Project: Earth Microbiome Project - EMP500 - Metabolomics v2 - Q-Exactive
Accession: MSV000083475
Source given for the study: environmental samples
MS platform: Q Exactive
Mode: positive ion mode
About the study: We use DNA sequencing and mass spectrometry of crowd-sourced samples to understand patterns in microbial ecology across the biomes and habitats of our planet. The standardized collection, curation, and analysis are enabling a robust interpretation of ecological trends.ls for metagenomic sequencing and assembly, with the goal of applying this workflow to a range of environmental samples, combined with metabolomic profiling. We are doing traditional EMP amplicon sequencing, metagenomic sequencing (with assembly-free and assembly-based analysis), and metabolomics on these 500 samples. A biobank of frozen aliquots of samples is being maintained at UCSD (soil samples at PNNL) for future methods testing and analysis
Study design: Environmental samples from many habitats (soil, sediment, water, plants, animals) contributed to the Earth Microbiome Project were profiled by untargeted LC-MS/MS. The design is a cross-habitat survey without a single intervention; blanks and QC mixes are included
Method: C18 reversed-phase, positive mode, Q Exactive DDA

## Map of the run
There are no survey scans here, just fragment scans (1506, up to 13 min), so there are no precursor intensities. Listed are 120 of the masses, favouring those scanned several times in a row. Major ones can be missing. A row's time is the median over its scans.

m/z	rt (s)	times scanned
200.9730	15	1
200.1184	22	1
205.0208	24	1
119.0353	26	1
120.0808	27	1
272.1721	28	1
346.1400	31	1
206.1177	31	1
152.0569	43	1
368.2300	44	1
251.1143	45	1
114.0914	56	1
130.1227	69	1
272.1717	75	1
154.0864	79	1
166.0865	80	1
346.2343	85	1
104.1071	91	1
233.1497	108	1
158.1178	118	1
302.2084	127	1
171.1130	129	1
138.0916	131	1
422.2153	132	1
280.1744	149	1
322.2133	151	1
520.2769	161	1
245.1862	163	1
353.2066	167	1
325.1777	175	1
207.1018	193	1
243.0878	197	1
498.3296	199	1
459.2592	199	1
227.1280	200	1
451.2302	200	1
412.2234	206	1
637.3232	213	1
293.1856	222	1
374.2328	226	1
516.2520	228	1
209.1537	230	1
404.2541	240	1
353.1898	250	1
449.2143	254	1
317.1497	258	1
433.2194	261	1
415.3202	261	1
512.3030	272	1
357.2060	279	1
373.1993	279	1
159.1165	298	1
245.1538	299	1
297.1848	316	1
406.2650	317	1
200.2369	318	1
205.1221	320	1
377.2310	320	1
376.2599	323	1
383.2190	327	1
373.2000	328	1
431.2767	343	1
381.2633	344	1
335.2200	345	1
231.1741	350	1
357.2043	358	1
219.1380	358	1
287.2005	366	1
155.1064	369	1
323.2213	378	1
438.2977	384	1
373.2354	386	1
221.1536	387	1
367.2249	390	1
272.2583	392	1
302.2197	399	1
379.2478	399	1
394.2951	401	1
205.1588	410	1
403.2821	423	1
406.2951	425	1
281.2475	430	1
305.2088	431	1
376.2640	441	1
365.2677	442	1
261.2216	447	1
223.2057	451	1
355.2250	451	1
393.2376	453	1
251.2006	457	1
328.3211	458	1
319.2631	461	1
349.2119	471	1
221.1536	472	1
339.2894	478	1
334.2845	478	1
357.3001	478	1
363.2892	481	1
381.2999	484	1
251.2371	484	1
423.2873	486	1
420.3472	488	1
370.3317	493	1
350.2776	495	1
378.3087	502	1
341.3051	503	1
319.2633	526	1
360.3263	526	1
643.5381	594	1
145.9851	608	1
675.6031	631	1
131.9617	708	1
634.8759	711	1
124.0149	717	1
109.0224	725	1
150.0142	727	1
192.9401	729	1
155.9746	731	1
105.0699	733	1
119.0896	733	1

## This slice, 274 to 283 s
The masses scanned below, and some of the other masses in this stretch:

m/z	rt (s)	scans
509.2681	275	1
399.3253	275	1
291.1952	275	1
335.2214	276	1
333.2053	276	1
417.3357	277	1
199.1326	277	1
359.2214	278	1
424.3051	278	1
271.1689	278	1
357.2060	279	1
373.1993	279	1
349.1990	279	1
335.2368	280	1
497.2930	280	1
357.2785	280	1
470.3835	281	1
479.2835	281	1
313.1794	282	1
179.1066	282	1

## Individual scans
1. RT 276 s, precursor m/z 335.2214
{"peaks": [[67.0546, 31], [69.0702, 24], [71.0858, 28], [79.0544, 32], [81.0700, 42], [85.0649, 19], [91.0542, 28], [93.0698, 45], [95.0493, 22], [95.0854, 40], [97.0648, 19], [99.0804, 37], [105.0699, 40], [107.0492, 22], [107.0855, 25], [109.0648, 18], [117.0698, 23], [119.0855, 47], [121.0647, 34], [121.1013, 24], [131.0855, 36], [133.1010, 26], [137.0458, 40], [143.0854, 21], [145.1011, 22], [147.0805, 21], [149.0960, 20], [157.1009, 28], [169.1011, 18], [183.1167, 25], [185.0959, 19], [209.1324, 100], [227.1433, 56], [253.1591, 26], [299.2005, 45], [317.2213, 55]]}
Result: Best ion formula, uncertain: C20H31O4+. Estimated probability 0.80.
Peak formulas, by exact mass:
  67.0546: C5H7+
  69.0702: C5H9+
  71.0858: C5H11+
  79.0544: C6H7+
  81.0700: C6H9+
  85.0649: C5H9O+
  91.0542: C7H7+
  93.0698: C7H9+
  95.0493: C6H7O+
  95.0854: C7H11+
  97.0648: C6H9O+
  99.0804: C6H11O+
  105.0699: C8H9+
  107.0492: C7H7O+
  107.0855: C8H11+
  109.0648: C7H9O+
  117.0698: C9H9+
  119.0855: C9H11+
  121.0647: C8H9O+
  131.0855: C10H11+
  143.0854: C11H11+
  145.1011: C11H13+
  147.0805: C10H11O+
  149.0960: C10H13O+
  157.1009: C12H13+
  169.1011: C13H13+
  183.1167: C14H15+
  253.1591: C18H21O+
  299.2005: C20H27O2+ (2 H2O lost)

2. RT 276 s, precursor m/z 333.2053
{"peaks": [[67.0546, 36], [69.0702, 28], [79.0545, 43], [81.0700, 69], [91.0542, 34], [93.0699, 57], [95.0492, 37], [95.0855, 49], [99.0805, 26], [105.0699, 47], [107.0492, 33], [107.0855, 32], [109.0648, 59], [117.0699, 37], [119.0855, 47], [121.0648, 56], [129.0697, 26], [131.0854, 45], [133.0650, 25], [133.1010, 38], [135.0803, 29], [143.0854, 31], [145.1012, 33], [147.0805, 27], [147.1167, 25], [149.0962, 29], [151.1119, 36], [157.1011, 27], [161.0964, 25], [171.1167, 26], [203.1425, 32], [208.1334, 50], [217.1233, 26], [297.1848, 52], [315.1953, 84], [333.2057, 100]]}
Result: The ion is C20H29O4+. Estimated probability 1.00.
Peak formulas, by exact mass:
  67.0546: C5H7+
  69.0702: C5H9+
  79.0545: C6H7+
  81.0700: C6H9+
  91.0542: C7H7+
  93.0699: C7H9+
  95.0492: C6H7O+
  95.0855: C7H11+
  99.0805: C6H11O+
  105.0699: C8H9+
  107.0492: C7H7O+
  107.0855: C8H11+
  109.0648: C7H9O+
  117.0699: C9H9+
  119.0855: C9H11+
  121.0648: C8H9O+
  129.0697: C10H9+
  131.0854: C10H11+
  133.0650: C9H9O+
  135.0803: C9H11O+
  143.0854: C11H11+
  145.1012: C11H13+
  147.0805: C10H11O+
  147.1167: C11H15+
  149.0962: C10H13O+
  151.1119: C10H15O+
  157.1011: C12H13+
  161.0964: C11H13O+
  171.1167: C13H15+
  203.1425: C14H19O+
  217.1233: C14H17O2+
  297.1848: C20H25O2+ (2 H2O lost)
  315.1953: C20H27O3+ (H2O lost)
  333.2057: C20H29O4+ precursor

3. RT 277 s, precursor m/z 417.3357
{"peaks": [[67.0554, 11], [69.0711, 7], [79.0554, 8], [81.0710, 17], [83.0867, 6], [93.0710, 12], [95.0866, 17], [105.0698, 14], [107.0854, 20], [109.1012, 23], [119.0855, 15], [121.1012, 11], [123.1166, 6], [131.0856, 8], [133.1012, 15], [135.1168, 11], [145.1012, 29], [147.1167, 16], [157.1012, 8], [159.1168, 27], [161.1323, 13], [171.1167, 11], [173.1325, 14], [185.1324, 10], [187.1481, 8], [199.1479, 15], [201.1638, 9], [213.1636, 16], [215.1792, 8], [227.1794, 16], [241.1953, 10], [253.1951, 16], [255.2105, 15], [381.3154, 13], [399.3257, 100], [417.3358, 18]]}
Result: The ion is C27H45O3+. Estimated probability 1.00. Likely class: Steroids and steroid derivatives.
Peak formulas, by exact mass:
  105.0698: C8H9+
  107.0854: C8H11+
  109.1012: C8H13+
  119.0855: C9H11+
  123.1166: C9H15+
  131.0856: C10H11+
  135.1168: C10H15+
  145.1012: C11H13+
  147.1167: C11H15+
  157.1012: C12H13+
  159.1168: C12H15+
  161.1323: C12H17+
  171.1167: C13H15+
  173.1325: C13H17+
  185.1324: C14H17+
  187.1481: C14H19+
  199.1479: C15H19+
  201.1638: C15H21+
  213.1636: C16H21+
  215.1792: C16H23+
  227.1794: C17H23+
  241.1953: C18H25+
  255.2105: C19H27+
  381.3154: C27H41O+ (2 H2O lost)
  399.3257: C27H43O2+ (H2O lost)
  417.3358: C27H45O3+ precursor

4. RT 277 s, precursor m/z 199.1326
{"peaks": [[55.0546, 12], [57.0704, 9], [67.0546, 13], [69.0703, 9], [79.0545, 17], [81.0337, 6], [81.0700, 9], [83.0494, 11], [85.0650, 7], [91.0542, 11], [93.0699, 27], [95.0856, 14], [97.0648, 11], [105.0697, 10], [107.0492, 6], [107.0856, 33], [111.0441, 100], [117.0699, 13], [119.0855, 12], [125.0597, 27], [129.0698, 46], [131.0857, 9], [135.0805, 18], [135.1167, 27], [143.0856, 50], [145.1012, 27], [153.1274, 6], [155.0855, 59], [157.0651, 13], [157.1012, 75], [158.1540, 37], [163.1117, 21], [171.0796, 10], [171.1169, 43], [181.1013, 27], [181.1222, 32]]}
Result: Best ion formula, uncertain: C11H19O3+. A better scan would help confirm this. Estimated probability 0.88.
Peak formulas, by exact mass:
  55.0546: C4H7+
  57.0704: C4H9+
  67.0546: C5H7+
  69.0703: C5H9+
  79.0545: C6H7+
  81.0337: C5H5O+
  81.0700: C6H9+
  83.0494: C5H7O+
  85.0650: C5H9O+
  91.0542: C7H7+
  93.0699: C7H9+
  95.0856: C7H11+
  97.0648: C6H9O+
  105.0697: C8H9+
  107.0492: C7H7O+
  107.0856: C8H11+ (C3H8O3 lost)
  111.0441: C6H7O2+ (C5H12O lost)
  117.0699: C9H9+
  119.0855: C9H11+
  125.0597: C7H9O2+ (C4H10O lost)
  129.0698: C10H9+
  131.0857: C10H11+
  135.0805: C9H11O+
  135.1167: C10H15+ (CH2O2 + H2O lost)
  145.1012: C11H13+ (3 H2O lost)
  153.1274: C10H17O+ (CH2O2 lost)
  163.1117: C11H15O+ (2 H2O lost)
  181.1222: C11H17O2+ (H2O lost)

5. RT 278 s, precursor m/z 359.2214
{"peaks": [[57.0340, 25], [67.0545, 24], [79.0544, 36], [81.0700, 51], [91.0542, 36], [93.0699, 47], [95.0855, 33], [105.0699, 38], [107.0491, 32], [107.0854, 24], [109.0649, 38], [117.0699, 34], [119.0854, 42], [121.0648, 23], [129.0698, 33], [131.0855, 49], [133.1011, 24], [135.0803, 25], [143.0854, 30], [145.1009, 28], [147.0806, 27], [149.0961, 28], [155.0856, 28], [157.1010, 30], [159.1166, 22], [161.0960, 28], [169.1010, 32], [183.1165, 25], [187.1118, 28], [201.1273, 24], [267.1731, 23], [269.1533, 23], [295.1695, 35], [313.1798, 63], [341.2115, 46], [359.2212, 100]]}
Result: The ion is C22H31O4+. Estimated probability 1.00.
Peak formulas, by exact mass:
  57.0340: C3H5O+
  67.0545: C5H7+
  79.0544: C6H7+
  81.0700: C6H9+
  91.0542: C7H7+
  93.0699: C7H9+
  95.0855: C7H11+
  105.0699: C8H9+
  107.0491: C7H7O+
  107.0854: C8H11+
  109.0649: C7H9O+
  117.0699: C9H9+
  119.0854: C9H11+
  121.0648: C8H9O+
  129.0698: C10H9+
  131.0855: C10H11+
  135.0803: C9H11O+
  143.0854: C11H11+
  145.1009: C11H13+
  147.0806: C10H11O+
  149.0961: C10H13O+
  155.0856: C12H11+
  157.1010: C12H13+
  159.1166: C12H15+
  161.0960: C11H13O+
  169.1010: C13H13+
  183.1165: C14H15+
  187.1118: C13H15O+
  201.1273: C14H17O+
  269.1533: C18H21O2+ (C4H10O2 lost)
  295.1695: C20H23O2+
  313.1798: C20H25O3+ (C2H6O lost)
  341.2115: C22H29O3+ (H2O lost)
  359.2212: C22H31O4+ precursor

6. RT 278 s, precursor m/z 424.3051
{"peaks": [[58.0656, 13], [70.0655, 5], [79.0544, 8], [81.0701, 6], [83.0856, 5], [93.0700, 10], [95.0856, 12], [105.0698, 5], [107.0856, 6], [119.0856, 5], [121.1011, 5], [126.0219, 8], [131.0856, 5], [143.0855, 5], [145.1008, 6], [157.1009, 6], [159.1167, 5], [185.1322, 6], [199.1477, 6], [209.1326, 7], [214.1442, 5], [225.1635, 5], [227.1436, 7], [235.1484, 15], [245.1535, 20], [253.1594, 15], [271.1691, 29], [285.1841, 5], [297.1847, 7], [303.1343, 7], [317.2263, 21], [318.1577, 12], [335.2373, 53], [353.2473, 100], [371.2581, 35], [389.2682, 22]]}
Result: [M+NH4]+ of C24H38O5; best candidate, uncertain: 7-Ketodeoxycholic acid, CC(CCC(=O)O)C1CCC2C3C(=O)CC4CC(O)CCC4(C)C3CC(O)C12C. Estimated probability 0.64.
Peak formulas, by exact mass:
  79.0544: C6H7+
  81.0701: C6H9+
  83.0856: C6H11+
  93.0700: C7H9+
  95.0856: C7H11+
  105.0698: C8H9+
  107.0856: C8H11+
  119.0856: C9H11+
  131.0856: C10H11+
  143.0855: C11H11+
  145.1008: C11H13+
  157.1009: C12H13+
  159.1167: C12H15+
  185.1322: C14H17+
  199.1477: C15H19+
  209.1326: C16H17+
  214.1442: C11H20NO3+
  225.1635: C17H21+
  227.1436: C16H19O+
  335.2373: C24H31O+
  353.2473: C24H33O2+
  371.2581: C24H35O3+ (2 H2O + NH3 lost)
  389.2682: C24H37O4+ (H2O + NH3 lost)
Candidates for C24H38O5 [M+NH4]+, with the chance of each:
  7-Ketodeoxycholic acid, CC(CCC(=O)O)C1CCC2C3C(=O)CC4CC(O)CCC4(C)C3CC(O)C12C, p=0.64
  not listed, p=0.36

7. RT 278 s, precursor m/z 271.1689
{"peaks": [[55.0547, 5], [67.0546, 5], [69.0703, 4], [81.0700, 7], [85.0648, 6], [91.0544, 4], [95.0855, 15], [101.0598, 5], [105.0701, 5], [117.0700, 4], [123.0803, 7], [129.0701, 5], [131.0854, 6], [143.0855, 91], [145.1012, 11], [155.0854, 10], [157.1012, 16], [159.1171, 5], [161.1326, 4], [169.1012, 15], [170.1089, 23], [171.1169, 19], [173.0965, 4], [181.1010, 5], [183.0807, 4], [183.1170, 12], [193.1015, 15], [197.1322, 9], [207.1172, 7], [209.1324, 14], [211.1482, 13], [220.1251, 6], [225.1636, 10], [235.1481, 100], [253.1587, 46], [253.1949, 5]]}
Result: The ion is C18H23O2+. Estimated probability 0.99.
Peak formulas, by exact mass:
  55.0547: C4H7+
  67.0546: C5H7+
  69.0703: C5H9+
  81.0700: C6H9+
  85.0648: C5H9O+
  91.0544: C7H7+
  95.0855: C7H11+
  101.0598: C5H9O2+
  105.0701: C8H9+
  117.0700: C9H9+
  123.0803: C8H11O+
  129.0701: C10H9+
  131.0854: C10H11+
  143.0855: C11H11+
  145.1012: C11H13+
  155.0854: C12H11+
  157.1012: C12H13+
  159.1171: C12H15+
  161.1326: C12H17+
  169.1012: C13H13+
  170.1089: C13H14+•
  171.1169: C13H15+
  173.0965: C12H13O+ (C6H10O lost)
  181.1010: C14H13+ (C4H10O2 lost)
  183.0807: C13H11O+ (C5H12O lost)
  183.1170: C14H15+ (C4H8O2 lost)
  193.1015: C15H13+
  197.1322: C15H17+ (C3H6O2 lost)
  207.1172: C16H15+
  209.1324: C16H17+ (C2H6O2 lost)
  211.1482: C16H19+ (C2H4O2 lost)
  225.1636: C17H21+ (CH2O2 lost)
  235.1481: C18H19+ (2 H2O lost)
  253.1587: C18H21O+ (H2O lost)

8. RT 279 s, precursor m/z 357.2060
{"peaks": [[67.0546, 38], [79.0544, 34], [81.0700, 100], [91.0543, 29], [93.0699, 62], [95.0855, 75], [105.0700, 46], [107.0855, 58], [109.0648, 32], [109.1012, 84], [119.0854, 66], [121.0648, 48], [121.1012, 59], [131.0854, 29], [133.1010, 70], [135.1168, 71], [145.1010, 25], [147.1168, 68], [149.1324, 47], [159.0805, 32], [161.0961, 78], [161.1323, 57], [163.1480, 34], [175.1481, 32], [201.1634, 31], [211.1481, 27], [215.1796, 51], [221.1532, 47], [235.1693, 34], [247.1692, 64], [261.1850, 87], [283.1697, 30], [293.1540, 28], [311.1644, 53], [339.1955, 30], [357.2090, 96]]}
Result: The ion is C22H29O4+. A better scan would help confirm this. Estimated probability 0.96.
Peak formulas, by exact mass:
  67.0546: C5H7+
  79.0544: C6H7+
  81.0700: C6H9+
  91.0543: C7H7+
  93.0699: C7H9+
  95.0855: C7H11+
  105.0700: C8H9+
  107.0855: C8H11+
  109.0648: C7H9O+
  109.1012: C8H13+
  119.0854: C9H11+
  121.0648: C8H9O+
  131.0854: C10H11+
  135.1168: C10H15+
  145.1010: C11H13+
  147.1168: C11H15+
  149.1324: C11H17+
  159.0805: C11H11O+
  161.0961: C11H13O+
  161.1323: C12H17+
  163.1480: C12H19+
  175.1481: C13H19+
  201.1634: C15H21+
  211.1481: C16H19+
  215.1796: C16H23+
  221.1532: C14H21O2+
  235.1693: C15H23O2+
  247.1692: C16H23O2+
  261.1850: C17H25O2+ (C5H4O2 lost)
  283.1697: C19H23O2+ (C3H6O2 lost)
  293.1540: C20H21O2+
  311.1644: C20H23O3+ (C2H6O lost)
  339.1955: C22H27O3+ (H2O lost)
  357.2090: C22H29O4+ precursor

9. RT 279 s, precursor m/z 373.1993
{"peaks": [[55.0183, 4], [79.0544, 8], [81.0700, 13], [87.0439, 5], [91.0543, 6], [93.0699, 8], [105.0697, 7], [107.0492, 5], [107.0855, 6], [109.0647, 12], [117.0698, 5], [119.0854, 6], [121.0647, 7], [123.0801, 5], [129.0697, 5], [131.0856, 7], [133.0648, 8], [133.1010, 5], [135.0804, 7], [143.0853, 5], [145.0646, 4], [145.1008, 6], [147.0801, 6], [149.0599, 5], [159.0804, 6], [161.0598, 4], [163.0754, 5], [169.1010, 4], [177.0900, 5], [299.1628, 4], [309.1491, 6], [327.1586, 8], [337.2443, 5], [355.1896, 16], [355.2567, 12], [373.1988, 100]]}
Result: Best ion formula, uncertain: C20H30NaO5+. Estimated probability 0.73.
Peak formulas, by exact mass:
  55.0183: C3H3O+
  79.0544: C6H7+
  81.0700: C6H9+
  87.0439: C4H7O2+
  91.0543: C7H7+
  93.0699: C7H9+
  105.0697: C8H9+
  107.0492: C7H7O+
  107.0855: C8H11+
  109.0647: C7H9O+
  117.0698: C9H9+
  119.0854: C9H11+
  121.0647: C8H9O+
  123.0801: C8H11O+
  129.0697: C10H9+
  131.0856: C10H11+
  133.0648: C9H9O+
  135.0804: C9H11O+
  143.0853: C11H11+
  145.0646: C10H9O+
  145.1008: C11H13+
  147.0801: C10H11O+
  149.0599: C9H9O2+
  159.0804: C11H11O+
  161.0598: C10H9O2+
  163.0754: C10H11O2+
  169.1010: C13H13+
  177.0900: C11H13O2+
  299.1628: C17H24NaO3+ (C3H6O2 lost)
  373.1988: C20H30NaO5+ precursor

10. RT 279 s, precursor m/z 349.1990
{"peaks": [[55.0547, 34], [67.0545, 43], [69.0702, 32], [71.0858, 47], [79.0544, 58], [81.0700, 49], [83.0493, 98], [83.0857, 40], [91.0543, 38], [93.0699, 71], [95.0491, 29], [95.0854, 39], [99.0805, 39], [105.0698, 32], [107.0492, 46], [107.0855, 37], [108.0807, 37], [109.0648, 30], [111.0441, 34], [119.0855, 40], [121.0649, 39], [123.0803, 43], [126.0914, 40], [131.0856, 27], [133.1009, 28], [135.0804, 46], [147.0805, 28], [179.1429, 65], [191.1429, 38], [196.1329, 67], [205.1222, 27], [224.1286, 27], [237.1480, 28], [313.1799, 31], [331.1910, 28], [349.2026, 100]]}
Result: The ion is C20H29O5+. Estimated probability 0.99.
Peak formulas, by exact mass:
  55.0547: C4H7+
  67.0545: C5H7+
  69.0702: C5H9+
  71.0858: C5H11+
  79.0544: C6H7+
  81.0700: C6H9+
  83.0493: C5H7O+
  83.0857: C6H11+
  91.0543: C7H7+
  93.0699: C7H9+
  95.0491: C6H7O+
  95.0854: C7H11+
  99.0805: C6H11O+
  105.0698: C8H9+
  107.0492: C7H7O+
  107.0855: C8H11+
  109.0648: C7H9O+
  111.0441: C6H7O2+
  119.0855: C9H11+
  121.0649: C8H9O+
  123.0803: C8H11O+
  131.0856: C10H11+
  135.0804: C9H11O+
  147.0805: C10H11O+
  179.1429: C12H19O+
  191.1429: C13H19O+
  205.1222: C13H17O2+
  237.1480: C14H21O3+
  313.1799: C20H25O3+ (2 H2O lost)
  331.1910: C20H27O4+ (H2O lost)
  349.2026: C20H29O5+ precursor

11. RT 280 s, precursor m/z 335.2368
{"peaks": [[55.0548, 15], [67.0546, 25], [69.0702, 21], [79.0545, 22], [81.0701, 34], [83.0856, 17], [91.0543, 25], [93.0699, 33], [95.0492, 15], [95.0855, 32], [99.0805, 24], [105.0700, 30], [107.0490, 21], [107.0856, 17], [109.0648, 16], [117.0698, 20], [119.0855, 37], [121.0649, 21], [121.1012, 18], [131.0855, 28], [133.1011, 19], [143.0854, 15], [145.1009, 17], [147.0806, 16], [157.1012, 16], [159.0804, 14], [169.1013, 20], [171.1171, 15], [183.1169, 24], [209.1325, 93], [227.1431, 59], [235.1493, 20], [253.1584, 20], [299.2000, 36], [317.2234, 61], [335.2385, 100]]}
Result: The ion is C24H31O+. May be an in-source fragment. Estimated probability 0.95.
Peak formulas, by exact mass:
  55.0548: C4H7+
  67.0546: C5H7+
  69.0702: C5H9+
  79.0545: C6H7+
  81.0701: C6H9+
  83.0856: C6H11+
  91.0543: C7H7+
  93.0699: C7H9+
  95.0492: C6H7O+
  95.0855: C7H11+
  99.0805: C6H11O+
  105.0700: C8H9+
  107.0490: C7H7O+
  107.0856: C8H11+
  109.0648: C7H9O+
  117.0698: C9H9+
  119.0855: C9H11+
  121.0649: C8H9O+
  131.0855: C10H11+
  143.0854: C11H11+
  145.1009: C11H13+
  147.0806: C10H11O+
  157.1012: C12H13+
  159.0804: C11H11O+
  169.1013: C13H13+
  171.1171: C13H15+
  183.1169: C14H15+
  209.1325: C16H17+
  227.1431: C16H19O+
  253.1584: C18H21O+ (C6H10 lost)
  335.2385: C24H31O+ precursor

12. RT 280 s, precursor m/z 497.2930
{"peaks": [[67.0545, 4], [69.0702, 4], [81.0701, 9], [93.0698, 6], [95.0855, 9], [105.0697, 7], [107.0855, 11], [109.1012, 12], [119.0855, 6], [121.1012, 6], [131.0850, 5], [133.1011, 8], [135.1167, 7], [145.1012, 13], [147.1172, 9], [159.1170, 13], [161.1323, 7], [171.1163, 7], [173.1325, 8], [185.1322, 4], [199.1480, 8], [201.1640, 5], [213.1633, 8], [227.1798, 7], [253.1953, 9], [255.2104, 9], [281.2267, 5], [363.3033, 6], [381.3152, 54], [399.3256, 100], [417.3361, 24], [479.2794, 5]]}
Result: The ion is C27H45O6S+. Estimated probability 1.00. Likely class: Steroids and steroid derivatives.
Peak formulas, by exact mass:
  67.0545: C5H7+
  69.0702: C5H9+
  81.0701: C6H9+
  93.0698: C7H9+
  95.0855: C7H11+
  105.0697: C8H9+
  107.0855: C8H11+
  109.1012: C8H13+
  119.0855: C9H11+
  131.0850: C10H11+
  135.1167: C10H15+
  145.1012: C11H13+
  147.1172: C11H15+
  159.1170: C12H15+
  161.1323: C12H17+
  171.1163: C13H15+
  173.1325: C13H17+
  185.1322: C14H17+
  199.1480: C15H19+
  201.1640: C15H21+
  213.1633: C16H21+
  227.1798: C17H23+
  253.1953: C19H25+
  255.2104: C19H27+
  281.2267: C21H29+
  399.3256: C27H43O2+ (H2O4S lost)
  417.3361: C27H45O3+ (SO3 lost)

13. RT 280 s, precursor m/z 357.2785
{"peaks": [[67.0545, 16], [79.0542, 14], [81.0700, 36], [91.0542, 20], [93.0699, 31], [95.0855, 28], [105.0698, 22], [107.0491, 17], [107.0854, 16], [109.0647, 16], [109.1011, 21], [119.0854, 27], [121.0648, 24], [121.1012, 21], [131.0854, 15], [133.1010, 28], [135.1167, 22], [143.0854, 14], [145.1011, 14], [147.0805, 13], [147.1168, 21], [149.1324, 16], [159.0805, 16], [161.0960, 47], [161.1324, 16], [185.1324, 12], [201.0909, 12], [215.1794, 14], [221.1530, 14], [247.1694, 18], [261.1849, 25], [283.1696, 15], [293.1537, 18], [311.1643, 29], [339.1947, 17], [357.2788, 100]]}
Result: The ion is C24H37O2+. Estimated probability 1.00.
Peak formulas, by exact mass:
  67.0545: C5H7+
  79.0542: C6H7+
  81.0700: C6H9+
  91.0542: C7H7+
  93.0699: C7H9+
  95.0855: C7H11+
  105.0698: C8H9+
  107.0491: C7H7O+
  107.0854: C8H11+
  109.0647: C7H9O+
  109.1011: C8H13+
  119.0854: C9H11+
  121.0648: C8H9O+
  131.0854: C10H11+
  135.1167: C10H15+
  143.0854: C11H11+
  145.1011: C11H13+
  147.0805: C10H11O+
  147.1168: C11H15+
  149.1324: C11H17+
  159.0805: C11H11O+
  161.0960: C11H13O+
  161.1324: C12H17+
  185.1324: C14H17+
  201.0909: C13H13O2+
  215.1794: C16H23+
  221.1530: C14H21O2+
  247.1694: C16H23O2+
  261.1849: C17H25O2+ (C7H12 lost)
  357.2788: C24H37O2+ precursor

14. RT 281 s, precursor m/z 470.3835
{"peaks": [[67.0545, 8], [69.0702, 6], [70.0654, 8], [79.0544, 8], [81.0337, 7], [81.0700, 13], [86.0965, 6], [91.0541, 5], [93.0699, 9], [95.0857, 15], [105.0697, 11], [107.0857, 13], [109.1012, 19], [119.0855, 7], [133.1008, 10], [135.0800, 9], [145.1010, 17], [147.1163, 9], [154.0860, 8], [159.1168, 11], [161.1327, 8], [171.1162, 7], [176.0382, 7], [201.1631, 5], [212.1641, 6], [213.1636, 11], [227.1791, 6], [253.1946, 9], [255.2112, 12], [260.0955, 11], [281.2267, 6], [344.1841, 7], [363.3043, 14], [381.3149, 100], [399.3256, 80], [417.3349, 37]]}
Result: The ion is C27H52NO5+. Estimated probability 1.00. Likely class: Steroids and steroid derivatives.
Peak formulas, by exact mass:
  67.0545: C5H7+
  69.0702: C5H9+
  79.0544: C6H7+
  81.0337: C5H5O+
  81.0700: C6H9+
  91.0541: C7H7+
  93.0699: C7H9+
  95.0857: C7H11+
  105.0697: C8H9+
  107.0857: C8H11+
  109.1012: C8H13+
  119.0855: C9H11+
  135.0800: C9H11O+
  145.1010: C11H13+
  147.1163: C11H15+
  154.0860: C8H12NO2+
  159.1168: C12H15+
  161.1327: C12H17+
  171.1162: C13H15+
  201.1631: C15H21+
  212.1641: C12H22NO2+
  213.1636: C16H21+
  227.1791: C17H23+
  253.1946: C19H25+
  255.2112: C19H27+
  381.3149: C27H41O+
  399.3256: C27H43O2+
  417.3349: C27H45O3+ (2 H2O + NH3 lost)

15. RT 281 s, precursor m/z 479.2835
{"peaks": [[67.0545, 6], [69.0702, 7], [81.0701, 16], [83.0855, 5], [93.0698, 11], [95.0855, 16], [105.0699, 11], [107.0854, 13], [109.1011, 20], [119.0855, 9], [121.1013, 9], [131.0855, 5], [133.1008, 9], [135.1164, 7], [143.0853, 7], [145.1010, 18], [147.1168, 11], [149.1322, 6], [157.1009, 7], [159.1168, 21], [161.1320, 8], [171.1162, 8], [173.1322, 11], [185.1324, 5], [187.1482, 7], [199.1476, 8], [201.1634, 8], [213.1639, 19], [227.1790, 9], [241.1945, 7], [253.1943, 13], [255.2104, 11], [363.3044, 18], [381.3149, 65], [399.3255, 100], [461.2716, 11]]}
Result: Likely formula C27H46O7S ([M+H-2H2O]+, ion C27H43O5S+). Estimated probability 0.81. Likely class: Steroids and steroid derivatives.
Peak formulas, by exact mass:
  67.0545: C5H7+
  69.0702: C5H9+
  81.0701: C6H9+
  83.0855: C6H11+
  93.0698: C7H9+
  95.0855: C7H11+
  105.0699: C8H9+
  107.0854: C8H11+
  109.1011: C8H13+
  119.0855: C9H11+
  131.0855: C10H11+
  135.1164: C10H15+
  143.0853: C11H11+
  145.1010: C11H13+
  147.1168: C11H15+
  149.1322: C11H17+
  157.1009: C12H13+
  159.1168: C12H15+
  161.1320: C12H17+
  171.1162: C13H15+
  173.1322: C13H17+
  185.1324: C14H17+
  187.1482: C14H19+
  199.1476: C15H19+
  201.1634: C15H21+
  213.1639: C16H21+
  227.1790: C17H23+
  241.1945: C18H25+
  253.1943: C19H25+
  255.2104: C19H27+
  381.3149: C27H41O+ (H2O4S lost)
  399.3255: C27H43O2+ (SO3 lost)
  461.2716: C27H41O4S+ (H2O lost)

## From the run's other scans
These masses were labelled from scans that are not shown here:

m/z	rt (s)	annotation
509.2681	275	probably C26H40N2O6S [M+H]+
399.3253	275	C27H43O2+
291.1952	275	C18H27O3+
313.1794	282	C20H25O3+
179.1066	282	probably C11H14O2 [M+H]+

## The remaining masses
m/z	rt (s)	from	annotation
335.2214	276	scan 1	tentatively C20H31O4+
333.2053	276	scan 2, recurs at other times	C20H29O4+ (perhaps background, or a peak's tail)
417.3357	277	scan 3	C27H45O3+
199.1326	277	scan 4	tentatively C11H19O3+
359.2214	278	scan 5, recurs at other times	C22H31O4+ (perhaps background, or a peak's tail)
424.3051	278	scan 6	tentatively 7-Ketodeoxycholic acid, C24H38O5 [M+NH4]+
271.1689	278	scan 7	C18H23O2+
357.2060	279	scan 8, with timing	probably [2M+H]+ of the molecule that gives 179.1066 (C11H14O2)
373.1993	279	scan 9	tentatively C20H30NaO5+
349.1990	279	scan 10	C20H29O5+
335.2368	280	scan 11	probably C24H31O+
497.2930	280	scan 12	C27H45O6S+
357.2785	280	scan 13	C24H37O2+
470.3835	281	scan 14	C27H52NO5+
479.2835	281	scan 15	probably C27H46O7S [M+H-2H2O]+

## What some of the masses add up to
- At 282 s, 2 masses probably come from one molecule, C11H14O2: 179.1066 [M+H]+ and 357.2060 [2M+H]+.